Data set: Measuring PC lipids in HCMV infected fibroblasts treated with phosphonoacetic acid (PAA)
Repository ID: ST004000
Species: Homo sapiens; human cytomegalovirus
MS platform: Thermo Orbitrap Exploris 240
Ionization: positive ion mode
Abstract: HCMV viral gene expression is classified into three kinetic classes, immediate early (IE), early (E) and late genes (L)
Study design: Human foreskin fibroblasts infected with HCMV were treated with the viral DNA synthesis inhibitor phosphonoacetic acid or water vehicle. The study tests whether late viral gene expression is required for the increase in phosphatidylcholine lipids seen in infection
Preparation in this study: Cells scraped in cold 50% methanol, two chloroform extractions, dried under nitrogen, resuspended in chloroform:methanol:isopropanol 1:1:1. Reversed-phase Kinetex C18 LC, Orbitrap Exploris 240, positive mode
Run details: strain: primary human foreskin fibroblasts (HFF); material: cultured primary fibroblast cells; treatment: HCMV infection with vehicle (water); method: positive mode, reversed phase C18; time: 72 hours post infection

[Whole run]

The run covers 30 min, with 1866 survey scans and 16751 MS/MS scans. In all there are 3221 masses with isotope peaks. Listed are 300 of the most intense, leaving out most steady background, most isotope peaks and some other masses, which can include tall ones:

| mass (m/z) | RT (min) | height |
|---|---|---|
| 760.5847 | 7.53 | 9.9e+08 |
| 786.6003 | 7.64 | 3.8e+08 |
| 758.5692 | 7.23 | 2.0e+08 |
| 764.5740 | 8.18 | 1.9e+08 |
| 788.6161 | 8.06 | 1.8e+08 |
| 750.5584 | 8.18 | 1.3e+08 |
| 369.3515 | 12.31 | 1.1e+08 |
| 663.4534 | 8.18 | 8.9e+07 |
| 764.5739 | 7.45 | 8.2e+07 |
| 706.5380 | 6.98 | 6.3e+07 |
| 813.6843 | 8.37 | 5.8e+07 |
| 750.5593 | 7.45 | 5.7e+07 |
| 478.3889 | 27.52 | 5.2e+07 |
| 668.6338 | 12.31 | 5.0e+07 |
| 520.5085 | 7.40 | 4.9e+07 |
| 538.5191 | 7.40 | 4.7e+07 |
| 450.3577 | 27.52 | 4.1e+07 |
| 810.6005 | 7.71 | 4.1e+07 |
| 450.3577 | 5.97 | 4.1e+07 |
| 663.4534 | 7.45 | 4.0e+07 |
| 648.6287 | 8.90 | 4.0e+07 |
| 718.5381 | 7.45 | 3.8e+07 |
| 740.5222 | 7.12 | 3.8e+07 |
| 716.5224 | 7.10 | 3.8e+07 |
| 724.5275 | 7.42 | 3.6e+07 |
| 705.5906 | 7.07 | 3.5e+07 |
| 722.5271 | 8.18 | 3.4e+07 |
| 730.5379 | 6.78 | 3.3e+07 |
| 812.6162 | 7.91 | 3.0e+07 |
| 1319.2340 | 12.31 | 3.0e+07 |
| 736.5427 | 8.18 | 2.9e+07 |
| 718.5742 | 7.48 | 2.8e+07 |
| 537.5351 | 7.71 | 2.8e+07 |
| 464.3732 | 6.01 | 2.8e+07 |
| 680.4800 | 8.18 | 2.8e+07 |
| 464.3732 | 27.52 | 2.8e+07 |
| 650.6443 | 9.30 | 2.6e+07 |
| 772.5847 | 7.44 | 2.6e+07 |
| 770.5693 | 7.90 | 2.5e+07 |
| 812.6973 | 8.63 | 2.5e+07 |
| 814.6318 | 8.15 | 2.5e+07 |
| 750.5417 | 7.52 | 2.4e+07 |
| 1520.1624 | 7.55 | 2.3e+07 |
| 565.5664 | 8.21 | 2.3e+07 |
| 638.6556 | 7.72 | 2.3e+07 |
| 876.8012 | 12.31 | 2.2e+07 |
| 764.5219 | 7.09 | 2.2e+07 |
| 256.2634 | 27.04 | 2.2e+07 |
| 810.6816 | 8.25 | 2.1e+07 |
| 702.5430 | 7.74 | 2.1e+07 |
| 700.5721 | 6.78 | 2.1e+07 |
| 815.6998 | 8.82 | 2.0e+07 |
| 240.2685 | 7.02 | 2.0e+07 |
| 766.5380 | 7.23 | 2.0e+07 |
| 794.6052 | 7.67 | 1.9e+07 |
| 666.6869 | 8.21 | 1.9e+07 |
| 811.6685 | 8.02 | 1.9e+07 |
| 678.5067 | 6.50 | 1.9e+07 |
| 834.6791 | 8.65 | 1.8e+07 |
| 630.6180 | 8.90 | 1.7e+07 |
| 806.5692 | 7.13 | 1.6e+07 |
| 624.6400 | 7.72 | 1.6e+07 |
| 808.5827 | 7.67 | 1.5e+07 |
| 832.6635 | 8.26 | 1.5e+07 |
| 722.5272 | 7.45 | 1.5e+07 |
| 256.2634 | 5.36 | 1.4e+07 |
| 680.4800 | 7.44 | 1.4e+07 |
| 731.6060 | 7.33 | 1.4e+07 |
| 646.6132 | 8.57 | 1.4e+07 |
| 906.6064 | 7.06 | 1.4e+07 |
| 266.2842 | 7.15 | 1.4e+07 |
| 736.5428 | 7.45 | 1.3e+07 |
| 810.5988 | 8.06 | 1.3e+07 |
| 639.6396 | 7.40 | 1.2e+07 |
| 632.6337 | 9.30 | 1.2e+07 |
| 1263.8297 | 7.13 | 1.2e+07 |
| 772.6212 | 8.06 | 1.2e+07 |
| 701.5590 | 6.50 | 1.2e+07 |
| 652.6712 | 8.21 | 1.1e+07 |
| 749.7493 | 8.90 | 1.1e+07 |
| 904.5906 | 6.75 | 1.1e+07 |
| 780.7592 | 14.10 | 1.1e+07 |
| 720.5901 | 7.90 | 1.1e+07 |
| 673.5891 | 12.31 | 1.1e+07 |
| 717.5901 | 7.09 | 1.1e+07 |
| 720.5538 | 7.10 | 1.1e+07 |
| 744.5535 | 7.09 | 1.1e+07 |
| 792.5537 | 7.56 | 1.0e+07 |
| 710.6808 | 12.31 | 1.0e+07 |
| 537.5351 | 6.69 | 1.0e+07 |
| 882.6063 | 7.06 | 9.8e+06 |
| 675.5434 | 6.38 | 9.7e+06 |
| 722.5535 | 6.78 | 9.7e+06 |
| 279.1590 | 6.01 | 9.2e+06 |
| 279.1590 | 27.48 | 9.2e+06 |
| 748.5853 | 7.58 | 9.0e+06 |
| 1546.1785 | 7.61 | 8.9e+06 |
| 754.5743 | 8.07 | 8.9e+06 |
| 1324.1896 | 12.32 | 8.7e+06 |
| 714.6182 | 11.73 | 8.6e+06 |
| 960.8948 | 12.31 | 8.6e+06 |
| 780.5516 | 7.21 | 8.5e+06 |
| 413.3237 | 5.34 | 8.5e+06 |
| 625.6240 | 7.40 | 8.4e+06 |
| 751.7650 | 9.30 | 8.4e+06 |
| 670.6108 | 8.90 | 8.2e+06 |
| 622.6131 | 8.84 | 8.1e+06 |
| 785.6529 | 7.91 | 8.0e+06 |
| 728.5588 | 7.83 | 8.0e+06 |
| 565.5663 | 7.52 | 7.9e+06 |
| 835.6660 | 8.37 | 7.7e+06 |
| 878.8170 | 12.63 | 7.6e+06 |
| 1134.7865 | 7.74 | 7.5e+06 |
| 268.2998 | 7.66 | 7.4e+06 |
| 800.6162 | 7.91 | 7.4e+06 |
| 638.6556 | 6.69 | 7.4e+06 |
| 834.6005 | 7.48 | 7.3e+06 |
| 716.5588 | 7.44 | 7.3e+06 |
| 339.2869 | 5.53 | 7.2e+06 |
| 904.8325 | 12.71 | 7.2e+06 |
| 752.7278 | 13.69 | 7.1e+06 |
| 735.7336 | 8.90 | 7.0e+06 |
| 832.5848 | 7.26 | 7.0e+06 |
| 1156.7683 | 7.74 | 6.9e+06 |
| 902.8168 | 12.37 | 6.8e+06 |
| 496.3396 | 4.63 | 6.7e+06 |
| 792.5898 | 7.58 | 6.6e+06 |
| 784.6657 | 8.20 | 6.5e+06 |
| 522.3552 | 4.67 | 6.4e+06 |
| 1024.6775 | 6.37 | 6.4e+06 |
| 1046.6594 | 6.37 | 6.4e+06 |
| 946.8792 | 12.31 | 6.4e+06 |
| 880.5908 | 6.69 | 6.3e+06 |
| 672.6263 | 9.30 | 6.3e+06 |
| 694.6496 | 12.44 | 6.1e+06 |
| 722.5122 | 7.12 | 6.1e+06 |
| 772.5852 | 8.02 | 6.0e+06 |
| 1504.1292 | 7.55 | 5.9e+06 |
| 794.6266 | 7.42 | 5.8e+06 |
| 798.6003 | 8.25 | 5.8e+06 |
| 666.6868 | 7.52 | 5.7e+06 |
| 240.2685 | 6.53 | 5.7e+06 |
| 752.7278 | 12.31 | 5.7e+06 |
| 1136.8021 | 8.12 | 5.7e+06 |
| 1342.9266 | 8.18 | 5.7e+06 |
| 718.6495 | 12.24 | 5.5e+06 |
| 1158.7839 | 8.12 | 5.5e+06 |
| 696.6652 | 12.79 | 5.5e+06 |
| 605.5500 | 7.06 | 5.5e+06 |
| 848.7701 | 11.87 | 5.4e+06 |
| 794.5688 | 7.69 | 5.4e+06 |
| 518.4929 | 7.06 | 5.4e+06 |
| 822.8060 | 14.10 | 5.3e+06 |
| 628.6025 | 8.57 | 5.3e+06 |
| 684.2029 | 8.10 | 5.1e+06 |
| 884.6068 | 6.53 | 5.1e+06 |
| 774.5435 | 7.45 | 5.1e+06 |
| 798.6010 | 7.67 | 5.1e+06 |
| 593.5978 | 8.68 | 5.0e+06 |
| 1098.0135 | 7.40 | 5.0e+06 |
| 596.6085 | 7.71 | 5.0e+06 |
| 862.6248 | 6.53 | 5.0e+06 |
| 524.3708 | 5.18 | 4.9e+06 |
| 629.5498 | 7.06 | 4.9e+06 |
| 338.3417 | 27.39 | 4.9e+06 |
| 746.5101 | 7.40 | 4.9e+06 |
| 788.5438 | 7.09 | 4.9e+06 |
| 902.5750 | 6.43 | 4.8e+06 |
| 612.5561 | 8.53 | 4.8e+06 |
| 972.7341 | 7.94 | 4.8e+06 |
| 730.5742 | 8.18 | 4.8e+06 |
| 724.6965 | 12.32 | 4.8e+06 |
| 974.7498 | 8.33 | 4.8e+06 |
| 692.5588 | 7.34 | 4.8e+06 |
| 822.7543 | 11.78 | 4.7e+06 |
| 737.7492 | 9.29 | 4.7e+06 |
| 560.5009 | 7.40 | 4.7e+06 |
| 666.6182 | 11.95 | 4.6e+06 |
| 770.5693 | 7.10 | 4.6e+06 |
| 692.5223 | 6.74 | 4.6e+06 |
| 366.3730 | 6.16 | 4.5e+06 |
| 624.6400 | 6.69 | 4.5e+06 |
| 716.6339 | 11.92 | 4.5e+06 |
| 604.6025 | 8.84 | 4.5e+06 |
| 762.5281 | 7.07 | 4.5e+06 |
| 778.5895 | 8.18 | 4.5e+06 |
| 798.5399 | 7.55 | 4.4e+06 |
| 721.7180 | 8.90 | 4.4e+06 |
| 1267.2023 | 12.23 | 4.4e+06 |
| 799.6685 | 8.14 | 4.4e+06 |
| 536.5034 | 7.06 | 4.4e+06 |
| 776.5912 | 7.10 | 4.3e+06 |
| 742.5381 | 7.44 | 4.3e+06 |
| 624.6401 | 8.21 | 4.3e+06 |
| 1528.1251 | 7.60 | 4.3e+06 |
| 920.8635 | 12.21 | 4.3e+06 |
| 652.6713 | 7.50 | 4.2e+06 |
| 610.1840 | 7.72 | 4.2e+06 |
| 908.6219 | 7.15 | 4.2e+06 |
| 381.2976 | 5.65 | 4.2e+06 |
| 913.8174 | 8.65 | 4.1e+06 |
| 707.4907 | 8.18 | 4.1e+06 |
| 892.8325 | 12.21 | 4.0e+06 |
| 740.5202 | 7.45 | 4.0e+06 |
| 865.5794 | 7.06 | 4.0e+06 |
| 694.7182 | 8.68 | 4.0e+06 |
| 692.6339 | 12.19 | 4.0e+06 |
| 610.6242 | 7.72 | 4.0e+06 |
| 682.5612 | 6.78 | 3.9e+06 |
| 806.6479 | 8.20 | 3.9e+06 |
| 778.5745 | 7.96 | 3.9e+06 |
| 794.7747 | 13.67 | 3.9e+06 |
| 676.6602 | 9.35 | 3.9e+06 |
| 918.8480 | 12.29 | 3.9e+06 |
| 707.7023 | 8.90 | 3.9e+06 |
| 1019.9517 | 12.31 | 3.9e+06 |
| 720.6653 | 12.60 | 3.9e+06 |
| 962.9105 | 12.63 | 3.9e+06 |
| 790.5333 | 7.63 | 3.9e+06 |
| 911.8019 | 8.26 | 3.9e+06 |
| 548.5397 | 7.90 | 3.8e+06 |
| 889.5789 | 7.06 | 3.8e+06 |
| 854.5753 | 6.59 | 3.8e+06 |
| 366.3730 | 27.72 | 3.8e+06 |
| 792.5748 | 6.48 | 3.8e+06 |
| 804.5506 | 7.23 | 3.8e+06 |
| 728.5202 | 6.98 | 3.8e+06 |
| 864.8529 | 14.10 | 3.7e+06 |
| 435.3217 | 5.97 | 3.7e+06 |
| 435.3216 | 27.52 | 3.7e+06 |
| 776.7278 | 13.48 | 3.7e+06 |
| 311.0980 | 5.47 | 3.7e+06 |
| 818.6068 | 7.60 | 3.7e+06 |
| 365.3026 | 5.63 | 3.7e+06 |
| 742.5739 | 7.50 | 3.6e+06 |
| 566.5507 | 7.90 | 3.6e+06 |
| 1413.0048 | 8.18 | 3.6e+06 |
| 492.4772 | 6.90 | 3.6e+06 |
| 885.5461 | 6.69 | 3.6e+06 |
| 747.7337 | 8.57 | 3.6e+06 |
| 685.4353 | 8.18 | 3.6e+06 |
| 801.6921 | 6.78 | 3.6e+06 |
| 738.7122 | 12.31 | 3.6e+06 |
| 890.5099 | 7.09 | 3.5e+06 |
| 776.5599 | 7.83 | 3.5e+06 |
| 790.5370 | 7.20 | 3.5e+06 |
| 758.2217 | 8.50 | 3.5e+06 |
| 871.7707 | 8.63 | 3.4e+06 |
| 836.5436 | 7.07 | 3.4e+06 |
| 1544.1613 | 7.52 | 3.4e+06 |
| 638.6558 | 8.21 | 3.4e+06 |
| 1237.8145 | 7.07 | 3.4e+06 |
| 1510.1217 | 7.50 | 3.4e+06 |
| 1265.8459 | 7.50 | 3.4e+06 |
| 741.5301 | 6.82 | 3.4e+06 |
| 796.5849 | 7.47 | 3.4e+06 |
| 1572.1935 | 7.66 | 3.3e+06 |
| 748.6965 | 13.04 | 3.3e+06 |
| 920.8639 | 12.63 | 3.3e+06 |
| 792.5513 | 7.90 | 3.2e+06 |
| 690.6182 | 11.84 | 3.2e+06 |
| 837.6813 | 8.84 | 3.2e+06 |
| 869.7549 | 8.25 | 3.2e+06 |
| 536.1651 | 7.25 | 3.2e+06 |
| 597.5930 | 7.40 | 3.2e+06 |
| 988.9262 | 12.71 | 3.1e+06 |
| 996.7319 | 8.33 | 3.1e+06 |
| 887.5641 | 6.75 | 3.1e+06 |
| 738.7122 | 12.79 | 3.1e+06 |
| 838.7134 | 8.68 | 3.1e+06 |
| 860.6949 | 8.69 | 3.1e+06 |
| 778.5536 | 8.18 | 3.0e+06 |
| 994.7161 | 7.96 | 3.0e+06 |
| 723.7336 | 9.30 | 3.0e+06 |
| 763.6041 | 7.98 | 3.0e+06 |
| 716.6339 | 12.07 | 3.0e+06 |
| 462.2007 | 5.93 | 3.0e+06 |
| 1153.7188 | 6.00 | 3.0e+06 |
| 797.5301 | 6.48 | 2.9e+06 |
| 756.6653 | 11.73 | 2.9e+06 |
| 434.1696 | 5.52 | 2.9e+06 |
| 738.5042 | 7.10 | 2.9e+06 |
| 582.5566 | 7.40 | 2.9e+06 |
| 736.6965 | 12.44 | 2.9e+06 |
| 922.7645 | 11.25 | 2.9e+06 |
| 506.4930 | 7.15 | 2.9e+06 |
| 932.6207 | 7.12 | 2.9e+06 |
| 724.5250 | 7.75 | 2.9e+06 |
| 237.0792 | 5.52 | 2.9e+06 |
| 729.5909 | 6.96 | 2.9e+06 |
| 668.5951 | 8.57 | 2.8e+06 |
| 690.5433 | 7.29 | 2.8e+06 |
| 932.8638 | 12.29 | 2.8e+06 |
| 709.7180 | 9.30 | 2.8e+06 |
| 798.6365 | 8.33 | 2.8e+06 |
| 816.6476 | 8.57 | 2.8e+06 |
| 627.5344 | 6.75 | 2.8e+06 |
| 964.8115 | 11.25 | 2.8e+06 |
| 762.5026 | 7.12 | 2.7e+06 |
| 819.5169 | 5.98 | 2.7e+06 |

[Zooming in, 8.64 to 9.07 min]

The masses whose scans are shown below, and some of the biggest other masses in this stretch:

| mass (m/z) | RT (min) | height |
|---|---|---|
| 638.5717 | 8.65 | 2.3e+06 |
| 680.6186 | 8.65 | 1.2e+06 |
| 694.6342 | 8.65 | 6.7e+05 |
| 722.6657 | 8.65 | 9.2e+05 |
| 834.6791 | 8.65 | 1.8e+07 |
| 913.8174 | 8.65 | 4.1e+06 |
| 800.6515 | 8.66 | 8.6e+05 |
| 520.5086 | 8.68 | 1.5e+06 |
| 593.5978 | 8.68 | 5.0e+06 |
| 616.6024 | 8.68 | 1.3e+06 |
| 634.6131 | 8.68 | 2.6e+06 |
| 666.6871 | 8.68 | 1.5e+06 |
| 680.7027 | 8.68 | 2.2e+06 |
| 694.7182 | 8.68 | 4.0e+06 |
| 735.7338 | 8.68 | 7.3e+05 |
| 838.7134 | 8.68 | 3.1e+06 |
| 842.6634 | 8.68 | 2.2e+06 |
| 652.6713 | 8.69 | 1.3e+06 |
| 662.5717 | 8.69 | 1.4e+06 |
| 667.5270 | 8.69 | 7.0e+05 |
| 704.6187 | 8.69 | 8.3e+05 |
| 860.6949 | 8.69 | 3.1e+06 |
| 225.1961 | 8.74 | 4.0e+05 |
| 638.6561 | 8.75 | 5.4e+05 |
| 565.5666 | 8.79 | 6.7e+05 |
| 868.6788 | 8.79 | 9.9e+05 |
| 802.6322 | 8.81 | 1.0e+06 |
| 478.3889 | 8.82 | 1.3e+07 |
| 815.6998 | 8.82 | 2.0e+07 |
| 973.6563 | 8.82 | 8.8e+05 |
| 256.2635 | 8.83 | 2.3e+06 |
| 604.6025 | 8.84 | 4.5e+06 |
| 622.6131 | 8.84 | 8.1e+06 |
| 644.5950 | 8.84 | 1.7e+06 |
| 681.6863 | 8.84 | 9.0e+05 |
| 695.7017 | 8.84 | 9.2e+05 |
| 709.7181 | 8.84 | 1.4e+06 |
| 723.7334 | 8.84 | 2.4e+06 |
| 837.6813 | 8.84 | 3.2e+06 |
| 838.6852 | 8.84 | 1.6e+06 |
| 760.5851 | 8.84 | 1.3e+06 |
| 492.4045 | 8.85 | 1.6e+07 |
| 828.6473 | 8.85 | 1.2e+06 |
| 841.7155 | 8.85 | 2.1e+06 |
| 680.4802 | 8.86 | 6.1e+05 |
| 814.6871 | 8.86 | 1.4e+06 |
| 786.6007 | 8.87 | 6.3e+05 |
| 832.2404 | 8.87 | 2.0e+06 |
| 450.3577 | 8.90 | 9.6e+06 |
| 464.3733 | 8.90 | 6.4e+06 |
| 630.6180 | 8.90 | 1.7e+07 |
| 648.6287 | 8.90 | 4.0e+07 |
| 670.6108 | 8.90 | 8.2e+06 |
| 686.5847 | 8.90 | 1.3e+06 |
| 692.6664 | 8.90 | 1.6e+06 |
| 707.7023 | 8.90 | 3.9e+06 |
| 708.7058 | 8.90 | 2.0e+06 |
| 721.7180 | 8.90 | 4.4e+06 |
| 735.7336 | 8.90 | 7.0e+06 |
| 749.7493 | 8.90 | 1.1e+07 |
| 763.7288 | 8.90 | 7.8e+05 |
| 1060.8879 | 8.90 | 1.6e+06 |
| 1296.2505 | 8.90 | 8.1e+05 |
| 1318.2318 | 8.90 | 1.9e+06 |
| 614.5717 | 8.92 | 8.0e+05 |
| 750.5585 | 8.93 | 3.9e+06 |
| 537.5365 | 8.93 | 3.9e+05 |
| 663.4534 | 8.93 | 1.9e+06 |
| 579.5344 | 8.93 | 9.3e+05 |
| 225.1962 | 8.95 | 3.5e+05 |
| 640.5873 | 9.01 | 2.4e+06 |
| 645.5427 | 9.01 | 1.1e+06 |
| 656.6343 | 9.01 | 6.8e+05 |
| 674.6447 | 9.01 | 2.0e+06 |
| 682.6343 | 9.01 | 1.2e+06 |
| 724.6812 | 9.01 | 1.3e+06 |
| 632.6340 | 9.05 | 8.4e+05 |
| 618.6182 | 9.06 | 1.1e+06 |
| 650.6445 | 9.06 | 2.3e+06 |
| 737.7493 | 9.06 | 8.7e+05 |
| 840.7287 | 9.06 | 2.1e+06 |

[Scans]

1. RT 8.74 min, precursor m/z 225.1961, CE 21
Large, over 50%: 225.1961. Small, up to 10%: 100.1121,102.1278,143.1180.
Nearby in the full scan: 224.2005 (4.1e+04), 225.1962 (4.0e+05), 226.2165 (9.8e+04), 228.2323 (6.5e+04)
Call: Dicyclohexylurea, O=C(NC1CCCCC1)NC1CCCCC1; C13H24N2O, [M+H]+. No standard was run. Class: Organic carbonic acids and derivatives.
Fragment ions: 100.1121: C6H14N+ (C7H11NO lost); 102.1278: C6H16N+ (C7H9NO lost); 143.1180: C7H15N2O+ (C6H10 lost); 225.1961: C13H25N2O+ (precursor)
Ranked candidates for C13H24N2O [M+H]+: Dicyclohexylurea, O=C(NC1CCCCC1)NC1CCCCC1 92%; other 8%

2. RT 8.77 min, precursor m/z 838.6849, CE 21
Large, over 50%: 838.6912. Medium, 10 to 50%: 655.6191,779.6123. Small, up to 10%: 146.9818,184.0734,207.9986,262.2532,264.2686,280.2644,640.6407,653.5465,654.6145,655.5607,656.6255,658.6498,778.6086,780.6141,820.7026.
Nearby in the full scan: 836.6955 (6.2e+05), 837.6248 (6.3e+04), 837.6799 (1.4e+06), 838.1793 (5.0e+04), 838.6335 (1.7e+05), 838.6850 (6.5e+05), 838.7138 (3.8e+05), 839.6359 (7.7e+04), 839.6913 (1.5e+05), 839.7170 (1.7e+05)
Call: The ion is C47H95N2NaO6P+. The selected precursor is its M+1 isotope peak.

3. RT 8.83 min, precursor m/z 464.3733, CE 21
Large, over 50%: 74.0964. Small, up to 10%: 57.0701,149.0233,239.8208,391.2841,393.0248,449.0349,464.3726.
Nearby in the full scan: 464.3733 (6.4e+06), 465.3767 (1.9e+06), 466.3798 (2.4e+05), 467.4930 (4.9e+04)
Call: Ion formula probably C28H50NO4+.
Fragment ions: 74.0964: C4H12N+; 464.3726: C28H50NO4+ (precursor)

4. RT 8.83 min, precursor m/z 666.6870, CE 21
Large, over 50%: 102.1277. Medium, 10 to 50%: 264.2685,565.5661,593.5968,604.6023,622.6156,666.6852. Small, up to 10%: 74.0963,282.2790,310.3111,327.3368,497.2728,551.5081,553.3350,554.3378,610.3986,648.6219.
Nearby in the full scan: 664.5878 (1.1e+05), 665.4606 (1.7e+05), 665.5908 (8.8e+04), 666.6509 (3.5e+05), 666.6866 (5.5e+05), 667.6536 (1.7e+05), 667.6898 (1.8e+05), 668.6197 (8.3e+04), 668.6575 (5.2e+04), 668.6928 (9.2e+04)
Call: Tentative formulas, best first: C42H88N3O2+ 0.30.

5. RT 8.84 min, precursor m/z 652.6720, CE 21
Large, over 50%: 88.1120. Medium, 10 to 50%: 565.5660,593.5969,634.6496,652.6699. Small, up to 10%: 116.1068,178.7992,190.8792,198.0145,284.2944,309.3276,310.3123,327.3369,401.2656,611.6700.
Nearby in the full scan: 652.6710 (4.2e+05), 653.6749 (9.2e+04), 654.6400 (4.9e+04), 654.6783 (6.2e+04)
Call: Tentative formulas, best first: C41H86N3O2+ 0.26.

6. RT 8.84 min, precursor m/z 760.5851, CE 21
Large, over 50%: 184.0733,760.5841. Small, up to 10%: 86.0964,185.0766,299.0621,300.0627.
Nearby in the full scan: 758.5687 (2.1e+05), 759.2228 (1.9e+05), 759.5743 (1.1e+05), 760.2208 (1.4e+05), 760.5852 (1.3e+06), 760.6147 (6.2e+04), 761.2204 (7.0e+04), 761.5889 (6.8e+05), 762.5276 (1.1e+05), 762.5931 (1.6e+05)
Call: [M+H]+ of PC 34:1, C42H82NO8P (rule-based lipid annotation).
Fragment ions: 184.0733: C5H15NO4P+; 760.5841: C42H83NO8P+ (precursor)

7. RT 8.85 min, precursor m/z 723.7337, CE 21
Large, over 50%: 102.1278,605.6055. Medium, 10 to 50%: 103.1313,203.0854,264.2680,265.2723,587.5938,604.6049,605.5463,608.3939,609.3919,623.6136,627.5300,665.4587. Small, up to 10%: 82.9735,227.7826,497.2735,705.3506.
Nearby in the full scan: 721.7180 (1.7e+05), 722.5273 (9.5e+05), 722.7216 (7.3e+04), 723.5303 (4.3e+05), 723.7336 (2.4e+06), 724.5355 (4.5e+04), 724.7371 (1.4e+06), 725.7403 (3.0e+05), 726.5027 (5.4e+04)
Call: Ion formula probably C46H95N2O3+.

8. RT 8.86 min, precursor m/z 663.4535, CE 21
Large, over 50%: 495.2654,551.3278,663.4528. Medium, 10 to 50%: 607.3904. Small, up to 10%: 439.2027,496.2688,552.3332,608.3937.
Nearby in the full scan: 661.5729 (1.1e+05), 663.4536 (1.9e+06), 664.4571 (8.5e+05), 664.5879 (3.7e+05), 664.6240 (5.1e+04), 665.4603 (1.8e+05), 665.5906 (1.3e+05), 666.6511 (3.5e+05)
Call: [M+H]+ of C42H63O4P, probably Tris(2,4-di-tert-butylphenyl)phosphate, CC(C)(C)c1ccc(OP(=O)(Oc2ccc(C(C)(C)C)cc2C(C)(C)C)Oc2ccc(C(C)(C)C)cc2C(C)(C)C)c(C(C)(C)C)c1. Class: Organic phosphoric acids and derivatives.
Fragment ions: 439.2027: C26H32O4P+; 495.2654: C30H40O4P+ (C12H24 lost); 551.3278: C34H48O4P+ (C8H16 lost); 607.3904: C38H56O4P+ (C4H8 lost); 663.4528: C42H64O4P+ (precursor)
Ranked candidates for C42H63O4P [M+H]+: Tris(2,4-di-tert-butylphenyl)phosphate, CC(C)(C)c1ccc(OP(=O)(Oc2ccc(C(C)(C)C)cc2C(C)(C)C)Oc2ccc(C(C)(C)C)cc2C(C)(C)C)c(C(C)(C)C)c1 81%; other 19%

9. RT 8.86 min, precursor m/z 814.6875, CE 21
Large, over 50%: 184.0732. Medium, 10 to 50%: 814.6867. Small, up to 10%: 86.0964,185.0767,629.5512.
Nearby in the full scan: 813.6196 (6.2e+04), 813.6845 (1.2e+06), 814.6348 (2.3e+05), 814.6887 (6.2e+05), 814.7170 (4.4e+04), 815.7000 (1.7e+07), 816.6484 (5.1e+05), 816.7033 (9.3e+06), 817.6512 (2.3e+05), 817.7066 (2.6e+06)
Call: Lipid SM 42:2;O2 (C47H93N2O6P, [M+H]+); chains and positions are not fixed. The selected precursor is its M+1 isotope peak.

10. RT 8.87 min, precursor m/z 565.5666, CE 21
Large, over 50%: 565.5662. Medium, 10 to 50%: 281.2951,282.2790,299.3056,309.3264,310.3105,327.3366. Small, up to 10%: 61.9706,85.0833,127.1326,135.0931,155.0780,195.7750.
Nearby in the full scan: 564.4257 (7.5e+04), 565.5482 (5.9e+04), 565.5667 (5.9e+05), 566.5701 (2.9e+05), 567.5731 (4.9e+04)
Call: The ion is C36H73N2O2+. Class: Fatty Acyls.
Fragment ions: 281.2951: C18H37N2+; 282.2790: C18H36NO+; 299.3056: C18H39N2O+; 309.3264: C20H41N2+; 310.3105: C20H40NO+; 327.3366: C20H43N2O+; 565.5662: C36H73N2O2+ (precursor)

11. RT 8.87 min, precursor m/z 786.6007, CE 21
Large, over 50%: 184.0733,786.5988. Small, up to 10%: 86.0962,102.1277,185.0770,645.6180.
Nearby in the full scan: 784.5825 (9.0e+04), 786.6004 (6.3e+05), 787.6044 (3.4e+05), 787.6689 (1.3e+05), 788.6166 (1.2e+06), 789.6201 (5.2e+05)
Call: Fragments are those of a phosphatidylcholine. Mass fits PC 36:2, C44H84NO8P, as [M+H]+.
Fragment ions: 184.0733: C5H15NO4P+; 786.5988: C44H85NO8P+ (precursor)

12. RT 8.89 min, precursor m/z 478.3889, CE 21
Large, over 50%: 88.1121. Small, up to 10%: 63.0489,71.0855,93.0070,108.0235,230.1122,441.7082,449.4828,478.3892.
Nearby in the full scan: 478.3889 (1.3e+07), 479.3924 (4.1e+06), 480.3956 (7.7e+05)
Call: Ion formula probably C29H52NO4+. Class: Steroids and steroid derivatives.
Fragment ions: 71.0855: C5H11+; 88.1121: C5H14N+; 478.3892: C29H52NO4+ (precursor)

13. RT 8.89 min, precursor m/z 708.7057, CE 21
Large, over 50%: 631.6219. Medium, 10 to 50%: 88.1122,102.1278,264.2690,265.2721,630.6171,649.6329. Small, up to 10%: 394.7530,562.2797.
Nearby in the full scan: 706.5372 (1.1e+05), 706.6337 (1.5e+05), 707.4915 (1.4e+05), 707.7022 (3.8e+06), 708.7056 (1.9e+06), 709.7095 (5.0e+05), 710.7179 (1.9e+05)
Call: Precursor loses C3H9N to 649.6329.

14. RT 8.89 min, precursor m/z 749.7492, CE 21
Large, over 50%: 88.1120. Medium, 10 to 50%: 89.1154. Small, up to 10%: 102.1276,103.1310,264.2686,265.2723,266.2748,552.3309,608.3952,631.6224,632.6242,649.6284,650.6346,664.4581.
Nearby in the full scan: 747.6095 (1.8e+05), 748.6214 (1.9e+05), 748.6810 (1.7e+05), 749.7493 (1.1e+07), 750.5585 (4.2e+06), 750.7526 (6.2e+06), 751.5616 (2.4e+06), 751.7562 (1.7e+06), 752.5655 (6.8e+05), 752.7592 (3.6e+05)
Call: Tentative formulas, best first: C48H97N2O3+ 0.43.

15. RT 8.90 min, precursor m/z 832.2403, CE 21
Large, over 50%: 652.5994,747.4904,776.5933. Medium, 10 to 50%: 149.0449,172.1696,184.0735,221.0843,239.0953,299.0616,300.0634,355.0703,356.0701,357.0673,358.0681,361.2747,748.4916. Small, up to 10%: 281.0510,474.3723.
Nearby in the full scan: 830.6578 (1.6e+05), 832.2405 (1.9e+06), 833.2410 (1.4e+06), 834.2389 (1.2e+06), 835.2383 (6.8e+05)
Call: Reads as siloxane background ion. This scan alone may not settle the call.

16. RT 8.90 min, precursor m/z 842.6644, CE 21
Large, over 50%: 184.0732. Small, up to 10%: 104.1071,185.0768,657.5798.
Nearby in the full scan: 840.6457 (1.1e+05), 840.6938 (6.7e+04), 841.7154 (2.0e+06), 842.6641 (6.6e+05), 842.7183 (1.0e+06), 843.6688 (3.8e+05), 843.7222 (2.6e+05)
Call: Ion formula probably C48H93NO8P+. Class: Glycerophospholipids. The spectrum may be mixed.
Fragment ions: 184.0732: C5H15NO4P+

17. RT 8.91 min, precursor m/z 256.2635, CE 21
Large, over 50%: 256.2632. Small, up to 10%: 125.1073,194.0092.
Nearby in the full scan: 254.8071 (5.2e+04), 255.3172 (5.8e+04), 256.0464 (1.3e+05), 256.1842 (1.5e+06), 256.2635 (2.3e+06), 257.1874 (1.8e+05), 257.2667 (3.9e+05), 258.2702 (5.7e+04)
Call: The ion is C16H34NO+. May be an in-source fragment.

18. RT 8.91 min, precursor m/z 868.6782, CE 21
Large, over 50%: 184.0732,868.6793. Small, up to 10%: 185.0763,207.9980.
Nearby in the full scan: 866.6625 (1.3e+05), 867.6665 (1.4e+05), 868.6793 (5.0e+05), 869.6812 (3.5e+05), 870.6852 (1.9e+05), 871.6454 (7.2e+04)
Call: Probably PC 42:3, C50H94NO8P, as [M+H]+.
Fragment ions: 184.0732: C5H15NO4P+; 868.6793: C50H95NO8P+ (precursor)

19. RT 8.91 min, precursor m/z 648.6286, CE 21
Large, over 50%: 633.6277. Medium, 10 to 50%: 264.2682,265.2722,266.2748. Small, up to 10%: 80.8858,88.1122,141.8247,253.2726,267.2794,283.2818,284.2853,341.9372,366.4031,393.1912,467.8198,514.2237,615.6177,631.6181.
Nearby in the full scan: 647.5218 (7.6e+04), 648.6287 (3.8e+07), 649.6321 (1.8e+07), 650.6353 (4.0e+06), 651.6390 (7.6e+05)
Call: The ion is C42H82NO3+. Much of the strong signal is not assigned to this ion.

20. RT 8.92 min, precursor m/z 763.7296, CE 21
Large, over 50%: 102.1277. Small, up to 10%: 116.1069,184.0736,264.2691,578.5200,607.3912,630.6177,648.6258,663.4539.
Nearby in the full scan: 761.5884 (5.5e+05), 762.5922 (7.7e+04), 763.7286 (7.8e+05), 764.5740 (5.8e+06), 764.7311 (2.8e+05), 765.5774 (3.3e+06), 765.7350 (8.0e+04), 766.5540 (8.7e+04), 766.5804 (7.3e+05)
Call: No confident match or formula.

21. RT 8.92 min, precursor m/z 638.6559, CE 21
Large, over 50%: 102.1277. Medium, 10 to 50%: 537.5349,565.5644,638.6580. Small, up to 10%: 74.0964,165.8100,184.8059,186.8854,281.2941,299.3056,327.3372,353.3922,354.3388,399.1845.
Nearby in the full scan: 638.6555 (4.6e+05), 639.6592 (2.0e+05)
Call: Tentative formulas, best first: C40H84N3O2+ 0.48.

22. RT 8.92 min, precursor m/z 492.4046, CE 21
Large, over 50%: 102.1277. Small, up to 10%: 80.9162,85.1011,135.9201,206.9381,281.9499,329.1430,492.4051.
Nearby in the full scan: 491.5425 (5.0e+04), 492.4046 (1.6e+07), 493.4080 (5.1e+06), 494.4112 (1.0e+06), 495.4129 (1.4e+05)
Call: Ion formula probably C30H54NO4+.
Fragment ions: 85.1011: C6H13+; 102.1277: C6H16N+; 492.4051: C30H54NO4+ (precursor)

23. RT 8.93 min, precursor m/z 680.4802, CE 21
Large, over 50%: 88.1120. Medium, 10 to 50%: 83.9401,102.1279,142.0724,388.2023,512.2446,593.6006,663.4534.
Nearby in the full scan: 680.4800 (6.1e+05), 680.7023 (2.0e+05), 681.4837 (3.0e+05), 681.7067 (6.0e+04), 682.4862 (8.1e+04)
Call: The ion is C42H67NO4P+. Another ion of the same compound would help confirm this.
Fragment ions: 663.4534: C42H64O4P+ (NH3 lost)

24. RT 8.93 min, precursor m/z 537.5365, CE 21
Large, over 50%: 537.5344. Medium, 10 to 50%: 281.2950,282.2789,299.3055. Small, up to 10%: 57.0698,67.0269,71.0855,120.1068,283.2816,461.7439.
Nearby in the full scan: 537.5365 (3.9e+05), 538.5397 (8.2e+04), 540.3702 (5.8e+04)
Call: [M+H]+ of C34H68N2O2; probably N-[2-(hexadecanoylamino)ethyl]hexadecanamide, CCCCCCCCCCCCCCCC(=O)NCCNC(=O)CCCCCCCCCCCCCCC or a near isomer. Class: Fatty Acyls.
Fragment ions: 281.2950: C18H37N2+; 282.2789: C18H36NO+; 299.3055: C18H39N2O+; 537.5344: C34H69N2O2+ (precursor)

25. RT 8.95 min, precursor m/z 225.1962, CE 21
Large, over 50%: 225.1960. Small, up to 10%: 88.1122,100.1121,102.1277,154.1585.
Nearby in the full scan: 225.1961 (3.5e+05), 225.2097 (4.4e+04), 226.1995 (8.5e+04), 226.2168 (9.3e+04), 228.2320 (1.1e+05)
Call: Dicyclohexylurea, O=C(NC1CCCCC1)NC1CCCCC1; C13H24N2O, [M+H]+. No standard was run. Class: Organic carbonic acids and derivatives.
Fragment ions: 88.1122: C5H14N+ (C8H11NO lost); 100.1121: C6H14N+ (C7H11NO lost); 102.1277: C6H16N+ (C7H9NO lost); 154.1585: C10H20N+ (C3H5NO lost); 225.1960: C13H25N2O+ (precursor)
Ranked candidates for C13H24N2O [M+H]+: Dicyclohexylurea, O=C(NC1CCCCC1)NC1CCCCC1 92%; other 8%

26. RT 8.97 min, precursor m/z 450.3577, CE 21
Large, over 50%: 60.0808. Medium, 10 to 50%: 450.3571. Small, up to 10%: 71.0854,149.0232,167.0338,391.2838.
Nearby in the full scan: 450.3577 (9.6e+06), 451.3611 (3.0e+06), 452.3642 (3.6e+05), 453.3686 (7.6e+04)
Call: The ion is C27H48NO4+.
Fragment ions: 60.0808: C3H10N+; 149.0232: C8H5O3+; 391.2838: C24H39O4+ (C3H9N lost); 450.3571: C27H48NO4+ (precursor)

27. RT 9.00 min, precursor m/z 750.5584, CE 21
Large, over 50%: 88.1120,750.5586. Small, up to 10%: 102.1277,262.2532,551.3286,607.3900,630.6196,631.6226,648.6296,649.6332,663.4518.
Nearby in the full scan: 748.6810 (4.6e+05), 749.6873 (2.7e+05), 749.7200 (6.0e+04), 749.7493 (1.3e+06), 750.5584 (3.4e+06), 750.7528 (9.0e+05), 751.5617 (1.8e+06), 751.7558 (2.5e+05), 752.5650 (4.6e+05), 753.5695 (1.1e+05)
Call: Tentative formulas, best first: C47H77NO4P+ 0.50. Under C47H77NO4P+: peaks explained: 102.1277 C6H16N+, 88.1120 C5H14N+.

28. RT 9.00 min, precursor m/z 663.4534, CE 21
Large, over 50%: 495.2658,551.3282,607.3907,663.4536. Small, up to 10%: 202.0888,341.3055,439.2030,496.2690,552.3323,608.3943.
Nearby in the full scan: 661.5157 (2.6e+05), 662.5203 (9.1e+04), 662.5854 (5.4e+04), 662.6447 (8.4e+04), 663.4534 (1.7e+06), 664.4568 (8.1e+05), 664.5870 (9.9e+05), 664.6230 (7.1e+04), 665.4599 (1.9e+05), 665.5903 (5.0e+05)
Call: [M+H]+ of C42H63O4P, probably Tris(2,4-di-tert-butylphenyl)phosphate, CC(C)(C)c1ccc(OP(=O)(Oc2ccc(C(C)(C)C)cc2C(C)(C)C)Oc2ccc(C(C)(C)C)cc2C(C)(C)C)c(C(C)(C)C)c1. Class: Organic phosphoric acids and derivatives.
Fragment ions: 439.2030: C26H32O4P+; 495.2658: C30H40O4P+ (C12H24 lost); 551.3282: C34H48O4P+ (C8H16 lost); 607.3907: C38H56O4P+ (C4H8 lost); 663.4536: C42H64O4P+ (precursor)
Ranked candidates for C42H63O4P [M+H]+: Tris(2,4-di-tert-butylphenyl)phosphate, CC(C)(C)c1ccc(OP(=O)(Oc2ccc(C(C)(C)C)cc2C(C)(C)C)Oc2ccc(C(C)(C)C)cc2C(C)(C)C)c(C(C)(C)C)c1 81%; other 19%

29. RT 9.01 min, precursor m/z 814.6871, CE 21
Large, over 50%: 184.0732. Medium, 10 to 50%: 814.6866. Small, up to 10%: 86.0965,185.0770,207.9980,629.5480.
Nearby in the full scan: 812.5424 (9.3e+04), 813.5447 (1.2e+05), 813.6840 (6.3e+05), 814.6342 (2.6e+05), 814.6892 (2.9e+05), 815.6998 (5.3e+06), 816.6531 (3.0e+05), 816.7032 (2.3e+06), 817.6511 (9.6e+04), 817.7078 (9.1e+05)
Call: Lipid SM 42:2;O2 (C47H93N2O6P, [M+H]+); chains and positions are not fixed. The selected precursor is its M+1 isotope peak.

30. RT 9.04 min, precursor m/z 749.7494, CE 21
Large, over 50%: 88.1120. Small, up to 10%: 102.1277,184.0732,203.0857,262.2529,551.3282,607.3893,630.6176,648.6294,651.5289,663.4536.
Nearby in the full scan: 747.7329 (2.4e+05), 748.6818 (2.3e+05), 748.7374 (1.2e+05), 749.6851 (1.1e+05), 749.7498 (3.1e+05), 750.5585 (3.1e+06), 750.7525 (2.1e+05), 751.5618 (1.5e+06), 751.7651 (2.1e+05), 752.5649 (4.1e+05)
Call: Tentative formulas, best first: C48H97N2O3+ 0.54. If right, neutral C48H96N2O3, [M+H]+. Under C48H97N2O3+: assigned ions: 102.1277 C6H16N+, 88.1120 C5H14N+.

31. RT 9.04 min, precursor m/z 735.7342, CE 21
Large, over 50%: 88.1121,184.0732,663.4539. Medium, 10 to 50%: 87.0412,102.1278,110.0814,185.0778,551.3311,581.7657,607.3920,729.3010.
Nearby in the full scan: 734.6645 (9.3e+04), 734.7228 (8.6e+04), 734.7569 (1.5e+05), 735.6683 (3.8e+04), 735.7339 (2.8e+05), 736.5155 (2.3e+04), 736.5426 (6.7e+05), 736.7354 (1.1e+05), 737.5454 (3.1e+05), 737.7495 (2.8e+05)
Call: Not annotated.

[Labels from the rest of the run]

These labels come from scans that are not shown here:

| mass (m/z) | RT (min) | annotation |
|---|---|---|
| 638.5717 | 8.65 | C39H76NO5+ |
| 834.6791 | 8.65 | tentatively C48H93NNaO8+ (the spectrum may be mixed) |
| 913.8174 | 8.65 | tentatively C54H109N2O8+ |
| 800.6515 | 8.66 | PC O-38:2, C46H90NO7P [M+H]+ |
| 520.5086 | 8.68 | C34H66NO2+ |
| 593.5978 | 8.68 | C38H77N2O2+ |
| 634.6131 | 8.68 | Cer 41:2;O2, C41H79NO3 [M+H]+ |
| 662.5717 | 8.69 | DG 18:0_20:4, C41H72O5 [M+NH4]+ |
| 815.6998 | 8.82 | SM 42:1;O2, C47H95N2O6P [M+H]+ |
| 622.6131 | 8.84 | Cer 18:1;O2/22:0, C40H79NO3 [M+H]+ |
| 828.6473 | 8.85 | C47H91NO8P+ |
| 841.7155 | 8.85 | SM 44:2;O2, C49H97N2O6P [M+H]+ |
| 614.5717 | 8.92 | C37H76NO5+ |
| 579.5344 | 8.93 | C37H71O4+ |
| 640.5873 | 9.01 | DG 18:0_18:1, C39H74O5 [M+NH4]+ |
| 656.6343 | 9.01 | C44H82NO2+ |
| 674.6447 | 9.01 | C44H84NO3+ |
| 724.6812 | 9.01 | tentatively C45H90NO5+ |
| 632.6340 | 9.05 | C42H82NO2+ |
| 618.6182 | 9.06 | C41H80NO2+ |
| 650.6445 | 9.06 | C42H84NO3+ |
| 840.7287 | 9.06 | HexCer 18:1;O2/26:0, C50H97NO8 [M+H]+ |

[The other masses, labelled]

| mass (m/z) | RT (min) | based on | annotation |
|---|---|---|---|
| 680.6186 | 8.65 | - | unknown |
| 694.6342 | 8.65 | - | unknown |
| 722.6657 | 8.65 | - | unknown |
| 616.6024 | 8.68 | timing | probably [M+H-H2O]+ of the molecule that gives 634.6131 (Cer 41:2;O2) |
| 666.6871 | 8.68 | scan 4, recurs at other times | unknown (perhaps background, or a peak's tail) |
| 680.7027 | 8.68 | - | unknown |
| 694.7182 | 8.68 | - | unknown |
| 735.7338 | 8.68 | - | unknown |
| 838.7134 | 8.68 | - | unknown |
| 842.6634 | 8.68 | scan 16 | tentatively C48H93NO8P+ (the spectrum may be mixed) |
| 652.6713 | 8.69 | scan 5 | unknown |
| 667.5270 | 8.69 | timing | probably [M+Na]+ of the molecule that gives 662.5717 (DG 18:0_20:4) |
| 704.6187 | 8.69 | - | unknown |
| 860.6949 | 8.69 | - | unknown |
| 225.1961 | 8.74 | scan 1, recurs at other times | Dicyclohexylurea, C13H24N2O [M+H]+, usually a lab contaminant (perhaps background, or a peak's tail) |
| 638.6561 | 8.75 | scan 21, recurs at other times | unknown (perhaps background, or a peak's tail) |
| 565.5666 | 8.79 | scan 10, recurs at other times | C36H73N2O2+ (perhaps background, or a peak's tail) |
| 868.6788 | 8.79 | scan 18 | likely PC 42:3, C50H94NO8P [M+H]+ |
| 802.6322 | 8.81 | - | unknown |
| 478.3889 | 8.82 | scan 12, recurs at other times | tentatively C29H52NO4+ (perhaps background, or a peak's tail) |
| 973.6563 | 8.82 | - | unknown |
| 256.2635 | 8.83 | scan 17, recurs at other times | probably C16H34NO+ (perhaps background, or a peak's tail) |
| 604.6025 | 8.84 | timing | probably [M+H-H2O]+ of the molecule that gives 622.6131 (Cer 18:1;O2/22:0) |
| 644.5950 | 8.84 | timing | probably [M+Na]+ of the molecule that gives 622.6131 (Cer 18:1;O2/22:0) |
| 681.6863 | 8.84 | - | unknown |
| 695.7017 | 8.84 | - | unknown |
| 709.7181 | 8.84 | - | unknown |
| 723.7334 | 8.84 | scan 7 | tentatively C46H95N2O3+ |
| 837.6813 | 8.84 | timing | probably [M+Na]+ of the molecule that gives 815.6998 (SM 42:1;O2) |
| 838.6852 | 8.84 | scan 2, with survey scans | probably an isotope peak of 837.6813 |
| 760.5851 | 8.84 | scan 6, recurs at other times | PC 34:1, C42H82NO8P [M+H]+ (perhaps background, or a peak's tail) |
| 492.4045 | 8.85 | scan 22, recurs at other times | tentatively C30H54NO4+ (perhaps background, or a peak's tail) |
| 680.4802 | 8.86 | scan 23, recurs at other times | probably C42H67NO4P+ (perhaps background, or a peak's tail) |
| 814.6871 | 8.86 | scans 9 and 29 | perhaps an isotope peak of C47H94N2O6P+ |
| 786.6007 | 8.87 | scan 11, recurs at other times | PC 36:2, C44H84NO8P [M+H]+ (perhaps background, or a peak's tail) |
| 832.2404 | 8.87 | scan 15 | probably a siloxane background ion |
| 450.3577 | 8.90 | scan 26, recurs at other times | C27H48NO4+ (perhaps background, or a peak's tail) |
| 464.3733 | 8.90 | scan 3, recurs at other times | tentatively C28H50NO4+ (perhaps background, or a peak's tail) |
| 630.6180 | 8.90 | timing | probably [M+H-H2O]+ of the molecule that gives 648.6287 (C42H81NO3) |
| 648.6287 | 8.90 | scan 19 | probably C42H82NO3+ (the spectrum may be mixed), which with 670.6108, 686.5847, 630.6180, 1296.2505 and 1318.2318 fits [M+H]+ of C42H81NO3 |
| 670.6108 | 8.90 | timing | probably [M+Na]+ of the molecule that gives 648.6287 (C42H81NO3) |
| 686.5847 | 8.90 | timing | probably [M+K]+ of the molecule that gives 648.6287 (C42H81NO3) |
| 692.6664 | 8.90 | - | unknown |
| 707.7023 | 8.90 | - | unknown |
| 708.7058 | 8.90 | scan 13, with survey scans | probably an isotope peak of 707.7023 |
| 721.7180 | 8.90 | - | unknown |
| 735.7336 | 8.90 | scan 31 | unknown |
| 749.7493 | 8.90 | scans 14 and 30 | unknown |
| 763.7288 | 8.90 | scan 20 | unknown |
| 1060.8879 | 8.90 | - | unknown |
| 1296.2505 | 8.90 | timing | probably [2M+H]+ of the molecule that gives 648.6287 (C42H81NO3) |
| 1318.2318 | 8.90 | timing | probably [2M+Na]+ of the molecule that gives 648.6287 (C42H81NO3) |
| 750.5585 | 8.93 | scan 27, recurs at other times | unknown (perhaps background, or a peak's tail) |
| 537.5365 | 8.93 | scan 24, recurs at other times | likely N-[2-(hexadecanoylamino)ethyl]hexadecanamide or an isomer, C34H68N2O2 [M+H]+, usually a lab contaminant (perhaps background, or a peak's tail) |
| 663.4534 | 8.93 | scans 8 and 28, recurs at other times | likely Tris(2,4-di-tert-butylphenyl)phosphate, C42H63O4P [M+H]+, usually a lab contaminant (perhaps background, or a peak's tail) |
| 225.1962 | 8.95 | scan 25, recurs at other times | Dicyclohexylurea, C13H24N2O [M+H]+, usually a lab contaminant (perhaps background, or a peak's tail) |
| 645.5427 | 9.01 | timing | probably [M+Na]+ of the molecule that gives 640.5873 (DG 18:0_18:1) |
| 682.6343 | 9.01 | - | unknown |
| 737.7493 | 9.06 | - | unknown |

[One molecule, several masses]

- At 8.68 min, 2 masses probably come from one molecule, Cer 41:2;O2 (C41H79NO3): 634.6131 [M+H]+ and 616.6024 [M+H-H2O]+.
- At 8.69 min, 2 masses probably come from one molecule, DG 18:0_20:4 (C41H72O5): 662.5717 [M+NH4]+ and 667.5270 [M+Na]+.
- At 8.82 min, 2 masses probably come from one molecule, SM 42:1;O2 (C47H95N2O6P): 815.6998 [M+H]+ and 837.6813 [M+Na]+.
- At 8.84 min, 3 masses probably come from one molecule, Cer 18:1;O2/22:0 (C40H79NO3): 622.6131 [M+H]+, 644.5950 [M+Na]+ and 604.6025 [M+H-H2O]+.
- At 8.90 min, 6 masses probably come from one molecule, C42H81NO3: 648.6287 [M+H]+, 670.6108 [M+Na]+, 686.5847 [M+K]+, 630.6180 [M+H-H2O]+, 1296.2505 [2M+H]+ and 1318.2318 [2M+Na]+.
- At 9.01 min, 2 masses probably come from one molecule, DG 18:0_18:1 (C39H74O5): 640.5873 [M+NH4]+ and 645.5427 [M+Na]+.